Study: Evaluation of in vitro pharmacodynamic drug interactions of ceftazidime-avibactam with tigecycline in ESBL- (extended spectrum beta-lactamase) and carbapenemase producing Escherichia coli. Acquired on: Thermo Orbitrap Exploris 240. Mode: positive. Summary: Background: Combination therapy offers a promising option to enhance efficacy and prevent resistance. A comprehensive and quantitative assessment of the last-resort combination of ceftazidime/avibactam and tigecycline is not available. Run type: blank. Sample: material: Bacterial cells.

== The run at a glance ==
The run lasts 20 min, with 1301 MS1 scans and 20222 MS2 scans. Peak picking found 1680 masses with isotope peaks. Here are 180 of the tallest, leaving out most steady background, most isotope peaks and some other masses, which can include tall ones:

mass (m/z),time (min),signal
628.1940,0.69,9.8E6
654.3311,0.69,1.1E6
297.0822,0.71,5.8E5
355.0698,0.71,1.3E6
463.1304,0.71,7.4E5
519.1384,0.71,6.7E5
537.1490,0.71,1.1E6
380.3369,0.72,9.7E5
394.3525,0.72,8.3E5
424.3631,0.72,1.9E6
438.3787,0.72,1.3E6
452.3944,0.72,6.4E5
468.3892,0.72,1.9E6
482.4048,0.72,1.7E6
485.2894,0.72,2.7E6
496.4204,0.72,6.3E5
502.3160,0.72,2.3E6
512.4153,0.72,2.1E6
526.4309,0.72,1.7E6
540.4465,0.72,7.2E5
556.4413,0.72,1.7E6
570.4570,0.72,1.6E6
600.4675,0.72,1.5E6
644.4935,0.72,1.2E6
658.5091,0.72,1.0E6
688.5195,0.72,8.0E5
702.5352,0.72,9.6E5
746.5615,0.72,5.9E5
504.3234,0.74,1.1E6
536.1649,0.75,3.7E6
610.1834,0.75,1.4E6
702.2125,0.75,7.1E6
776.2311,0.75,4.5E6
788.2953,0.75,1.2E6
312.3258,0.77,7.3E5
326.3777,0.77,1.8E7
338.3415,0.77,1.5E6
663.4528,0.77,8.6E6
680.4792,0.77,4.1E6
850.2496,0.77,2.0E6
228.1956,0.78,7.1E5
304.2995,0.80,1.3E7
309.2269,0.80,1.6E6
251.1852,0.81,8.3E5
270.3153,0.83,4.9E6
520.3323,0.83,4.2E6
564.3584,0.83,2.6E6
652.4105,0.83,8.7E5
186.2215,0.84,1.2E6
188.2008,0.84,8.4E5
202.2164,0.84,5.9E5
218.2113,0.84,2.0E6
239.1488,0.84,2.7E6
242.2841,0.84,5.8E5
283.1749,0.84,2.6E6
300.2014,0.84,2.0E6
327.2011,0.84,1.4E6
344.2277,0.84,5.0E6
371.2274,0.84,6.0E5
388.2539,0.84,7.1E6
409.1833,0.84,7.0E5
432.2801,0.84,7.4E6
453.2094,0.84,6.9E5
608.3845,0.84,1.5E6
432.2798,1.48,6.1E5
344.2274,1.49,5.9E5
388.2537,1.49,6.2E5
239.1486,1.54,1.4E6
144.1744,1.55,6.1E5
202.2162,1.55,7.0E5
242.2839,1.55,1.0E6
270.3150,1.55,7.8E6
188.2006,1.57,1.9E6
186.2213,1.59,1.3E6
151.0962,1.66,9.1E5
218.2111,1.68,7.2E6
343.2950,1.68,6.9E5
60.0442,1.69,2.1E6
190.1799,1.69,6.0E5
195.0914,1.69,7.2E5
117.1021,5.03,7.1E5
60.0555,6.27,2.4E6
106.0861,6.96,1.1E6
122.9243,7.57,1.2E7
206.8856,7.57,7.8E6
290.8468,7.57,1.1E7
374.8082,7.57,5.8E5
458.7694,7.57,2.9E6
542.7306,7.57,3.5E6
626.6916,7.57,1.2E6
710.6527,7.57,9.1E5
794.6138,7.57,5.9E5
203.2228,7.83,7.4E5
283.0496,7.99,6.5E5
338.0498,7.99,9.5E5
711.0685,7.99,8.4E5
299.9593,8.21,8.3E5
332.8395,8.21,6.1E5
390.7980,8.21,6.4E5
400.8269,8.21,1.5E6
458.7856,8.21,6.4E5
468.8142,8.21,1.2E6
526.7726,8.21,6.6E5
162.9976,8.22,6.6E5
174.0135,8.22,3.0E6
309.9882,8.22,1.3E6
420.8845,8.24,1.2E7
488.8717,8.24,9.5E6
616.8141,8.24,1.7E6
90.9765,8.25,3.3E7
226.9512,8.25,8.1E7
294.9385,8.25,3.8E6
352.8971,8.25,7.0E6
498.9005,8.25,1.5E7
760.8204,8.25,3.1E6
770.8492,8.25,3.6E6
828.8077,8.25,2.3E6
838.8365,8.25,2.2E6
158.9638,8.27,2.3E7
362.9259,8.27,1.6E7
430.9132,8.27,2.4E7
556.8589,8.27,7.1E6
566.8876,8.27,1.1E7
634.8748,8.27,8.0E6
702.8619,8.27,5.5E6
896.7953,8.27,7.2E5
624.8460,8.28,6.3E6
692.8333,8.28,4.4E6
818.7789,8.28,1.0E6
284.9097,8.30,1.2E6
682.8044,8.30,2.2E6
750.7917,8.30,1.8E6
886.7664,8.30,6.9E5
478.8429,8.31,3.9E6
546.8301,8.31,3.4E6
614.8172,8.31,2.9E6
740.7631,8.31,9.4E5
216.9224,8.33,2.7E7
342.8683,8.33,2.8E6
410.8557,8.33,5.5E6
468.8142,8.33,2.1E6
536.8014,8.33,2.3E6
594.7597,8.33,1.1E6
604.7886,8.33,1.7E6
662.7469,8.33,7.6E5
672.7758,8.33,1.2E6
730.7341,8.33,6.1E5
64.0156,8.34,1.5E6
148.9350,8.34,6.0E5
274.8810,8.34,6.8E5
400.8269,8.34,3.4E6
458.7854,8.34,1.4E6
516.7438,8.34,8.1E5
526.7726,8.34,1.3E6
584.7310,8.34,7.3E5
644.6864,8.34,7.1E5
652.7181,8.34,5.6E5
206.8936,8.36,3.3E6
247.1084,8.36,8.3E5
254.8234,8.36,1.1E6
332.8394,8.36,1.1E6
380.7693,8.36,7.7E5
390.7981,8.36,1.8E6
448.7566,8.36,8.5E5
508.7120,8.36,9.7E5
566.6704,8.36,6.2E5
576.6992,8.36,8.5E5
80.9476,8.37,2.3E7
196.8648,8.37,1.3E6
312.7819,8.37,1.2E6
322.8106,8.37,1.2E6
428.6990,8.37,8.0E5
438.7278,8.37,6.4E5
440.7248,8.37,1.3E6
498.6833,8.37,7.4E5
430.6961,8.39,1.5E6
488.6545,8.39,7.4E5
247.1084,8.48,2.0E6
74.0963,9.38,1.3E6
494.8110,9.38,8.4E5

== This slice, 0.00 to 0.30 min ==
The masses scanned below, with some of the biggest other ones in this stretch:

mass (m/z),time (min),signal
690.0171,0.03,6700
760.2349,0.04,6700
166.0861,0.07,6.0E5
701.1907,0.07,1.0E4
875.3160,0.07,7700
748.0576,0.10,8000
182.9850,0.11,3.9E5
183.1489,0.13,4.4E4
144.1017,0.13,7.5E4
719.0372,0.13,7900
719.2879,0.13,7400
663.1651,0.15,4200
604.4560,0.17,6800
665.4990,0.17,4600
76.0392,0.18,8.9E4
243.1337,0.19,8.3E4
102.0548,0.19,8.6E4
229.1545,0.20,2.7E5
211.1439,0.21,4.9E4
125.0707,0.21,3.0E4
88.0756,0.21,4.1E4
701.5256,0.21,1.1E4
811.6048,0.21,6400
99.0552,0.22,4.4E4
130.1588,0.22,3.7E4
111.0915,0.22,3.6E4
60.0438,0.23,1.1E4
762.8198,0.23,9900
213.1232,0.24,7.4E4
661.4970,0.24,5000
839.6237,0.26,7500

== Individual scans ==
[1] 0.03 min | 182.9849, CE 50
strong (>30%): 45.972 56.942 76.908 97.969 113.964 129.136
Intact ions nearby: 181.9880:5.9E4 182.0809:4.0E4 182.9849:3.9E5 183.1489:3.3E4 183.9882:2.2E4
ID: Reads as inorganic or metal-containing ion. Estimated probability 0.65.

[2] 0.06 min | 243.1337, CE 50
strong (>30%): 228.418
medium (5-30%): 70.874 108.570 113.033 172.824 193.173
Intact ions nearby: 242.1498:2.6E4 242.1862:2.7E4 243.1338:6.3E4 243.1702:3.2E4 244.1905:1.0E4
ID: Tentative composition C11H19N2O4+. A better scan would help confirm this. Some main peaks are unassigned, so the spectrum may be mixed.

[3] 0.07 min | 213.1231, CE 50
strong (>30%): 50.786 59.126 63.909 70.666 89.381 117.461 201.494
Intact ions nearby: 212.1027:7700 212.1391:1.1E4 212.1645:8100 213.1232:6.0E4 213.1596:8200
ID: The ion is C10H17N2O3+. This ion alone may not settle the call. Some main peaks are unassigned, so the spectrum may be mixed.

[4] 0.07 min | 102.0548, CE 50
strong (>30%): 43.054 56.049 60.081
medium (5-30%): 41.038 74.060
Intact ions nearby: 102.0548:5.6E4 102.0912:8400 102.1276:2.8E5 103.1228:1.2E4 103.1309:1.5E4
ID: The ion is C4H8NO2+. May be an in-source fragment. Estimated probability 0.99. The spectrum may be mixed.
Peak assignments:
74.060 C3H8NO+
56.049 C3H6N+
43.054 C3H7+
41.038 C3H5+

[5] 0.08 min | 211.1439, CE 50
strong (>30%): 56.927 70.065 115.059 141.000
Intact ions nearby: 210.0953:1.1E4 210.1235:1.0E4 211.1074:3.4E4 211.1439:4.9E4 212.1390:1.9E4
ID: The ion is C11H19N2O2+. Some main peaks are unassigned, so the spectrum may be mixed.

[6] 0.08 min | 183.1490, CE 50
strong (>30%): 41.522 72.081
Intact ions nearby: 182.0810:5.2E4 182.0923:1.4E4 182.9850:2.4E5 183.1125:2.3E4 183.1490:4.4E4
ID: C10H19N2O+; most likely C10H18N2O as [M+H]+. No structure assigned. A better scan would help confirm this. Estimated probability 0.83. The spectrum may be mixed.
Peak assignments:
72.081 C4H10N+

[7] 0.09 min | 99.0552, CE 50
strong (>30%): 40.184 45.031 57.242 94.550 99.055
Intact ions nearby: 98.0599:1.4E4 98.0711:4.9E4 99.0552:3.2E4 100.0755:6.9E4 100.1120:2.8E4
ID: Tentative composition C4H7N2O+. May be an in-source fragment. Some main peaks are unassigned, so the spectrum may be mixed.

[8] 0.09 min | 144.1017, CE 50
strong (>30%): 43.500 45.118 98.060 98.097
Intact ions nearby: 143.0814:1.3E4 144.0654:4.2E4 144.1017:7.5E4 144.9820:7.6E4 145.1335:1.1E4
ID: The ion is C7H14NO2+. Estimated probability 0.98. Class: Carboxylic acids and derivatives. A better scan would help confirm this.
Peak assignments:
98.097 C6H12N+
98.060 C5H8NO+

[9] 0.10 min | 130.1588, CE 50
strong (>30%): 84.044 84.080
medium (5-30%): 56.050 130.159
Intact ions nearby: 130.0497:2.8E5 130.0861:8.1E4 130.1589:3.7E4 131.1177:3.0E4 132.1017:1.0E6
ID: Tentative composition C8H20N+. Some main peaks are unassigned, so the spectrum may be mixed. The spectrum may be mixed.

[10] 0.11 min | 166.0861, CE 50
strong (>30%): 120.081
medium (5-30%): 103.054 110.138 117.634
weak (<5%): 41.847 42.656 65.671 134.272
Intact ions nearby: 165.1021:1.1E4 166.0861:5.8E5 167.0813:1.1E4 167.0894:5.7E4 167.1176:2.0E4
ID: C9H12NO2+; most likely C9H11NO2 as [M+H]+. No structure assigned. Estimated probability 0.75.
Chance of each structure for C9H11NO2 [M+H]+:
Phenylalanine, NC(Cc1ccccc1)C(=O)O 0.26
not listed 0.74
Peak assignments:
120.081 C8H10N+
103.054 C8H7+

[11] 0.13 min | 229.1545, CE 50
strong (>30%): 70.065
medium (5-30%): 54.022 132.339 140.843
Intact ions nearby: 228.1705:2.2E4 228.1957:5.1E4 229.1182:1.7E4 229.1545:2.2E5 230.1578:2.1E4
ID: Tentative composition C11H21N2O3+. Estimated probability 0.72.
Peak assignments:
70.065 C4H8N+

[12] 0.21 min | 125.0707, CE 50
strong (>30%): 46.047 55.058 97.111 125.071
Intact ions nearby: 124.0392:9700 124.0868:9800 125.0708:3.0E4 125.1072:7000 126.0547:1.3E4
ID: Tentative composition C6H9N2O+. May be an in-source fragment. Some main peaks are unassigned, so the spectrum may be mixed.

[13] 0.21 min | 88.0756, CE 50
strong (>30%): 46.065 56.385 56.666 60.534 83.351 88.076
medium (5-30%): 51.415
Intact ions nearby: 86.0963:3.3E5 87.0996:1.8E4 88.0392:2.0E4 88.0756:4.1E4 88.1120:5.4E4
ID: The ion is C4H10NO+. This ion alone may not settle the call. The spectrum may be mixed.

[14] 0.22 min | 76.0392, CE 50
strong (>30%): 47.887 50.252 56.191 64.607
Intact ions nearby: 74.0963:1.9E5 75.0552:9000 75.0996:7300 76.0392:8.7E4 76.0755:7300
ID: Tentative composition C2H6NO2+. A better scan would help confirm this. Some main peaks are unassigned, so the spectrum may be mixed.

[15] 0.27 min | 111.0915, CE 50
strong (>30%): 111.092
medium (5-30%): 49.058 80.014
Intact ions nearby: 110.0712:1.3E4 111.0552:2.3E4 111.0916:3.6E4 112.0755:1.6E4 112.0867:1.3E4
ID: The ion is C6H11N2+. A better scan would help confirm this. The spectrum may be mixed.

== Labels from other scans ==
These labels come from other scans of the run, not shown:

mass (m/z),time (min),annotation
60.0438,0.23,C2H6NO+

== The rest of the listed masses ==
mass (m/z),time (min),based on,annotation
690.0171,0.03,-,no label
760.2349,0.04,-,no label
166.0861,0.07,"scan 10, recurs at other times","probably C9H11NO2 [M+H]+ (perhaps background, or a peak's tail)"
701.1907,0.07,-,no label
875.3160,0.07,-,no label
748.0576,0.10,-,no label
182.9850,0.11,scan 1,probably an inorganic or metal-containing ion
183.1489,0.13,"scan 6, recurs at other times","probably C10H18N2O [M+H]+ (the spectrum may be mixed) (perhaps background, or a peak's tail)"
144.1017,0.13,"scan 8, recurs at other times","probably C7H14NO2+ (perhaps background, or a peak's tail)"
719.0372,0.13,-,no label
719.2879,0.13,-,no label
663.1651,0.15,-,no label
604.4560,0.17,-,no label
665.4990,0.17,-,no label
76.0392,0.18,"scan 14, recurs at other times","tentatively C2H6NO2+ (the spectrum may be mixed) (perhaps background, or a peak's tail)"
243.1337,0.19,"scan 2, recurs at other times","tentatively C11H19N2O4+ (the spectrum may be mixed) (perhaps background, or a peak's tail)"
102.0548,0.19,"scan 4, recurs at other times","C4H8NO2+ (the spectrum may be mixed) (perhaps background, or a peak's tail)"
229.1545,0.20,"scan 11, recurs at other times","tentatively C11H21N2O3+ (perhaps background, or a peak's tail)"
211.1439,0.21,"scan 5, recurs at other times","probably C11H19N2O2+ (the spectrum may be mixed) (perhaps background, or a peak's tail)"
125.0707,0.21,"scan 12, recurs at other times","tentatively C6H9N2O+ (the spectrum may be mixed) (perhaps background, or a peak's tail)"
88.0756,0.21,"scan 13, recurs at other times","probably C4H10NO+ (the spectrum may be mixed) (perhaps background, or a peak's tail)"
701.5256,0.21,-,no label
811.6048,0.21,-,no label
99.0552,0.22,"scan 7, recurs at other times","tentatively C4H7N2O+ (the spectrum may be mixed) (perhaps background, or a peak's tail)"
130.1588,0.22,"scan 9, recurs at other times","tentatively C8H20N+ (the spectrum may be mixed) (perhaps background, or a peak's tail)"
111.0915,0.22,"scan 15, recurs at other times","probably C6H11N2+ (the spectrum may be mixed) (perhaps background, or a peak's tail)"
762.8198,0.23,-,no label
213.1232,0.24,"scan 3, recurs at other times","probably C10H17N2O3+ (the spectrum may be mixed) (perhaps background, or a peak's tail)"
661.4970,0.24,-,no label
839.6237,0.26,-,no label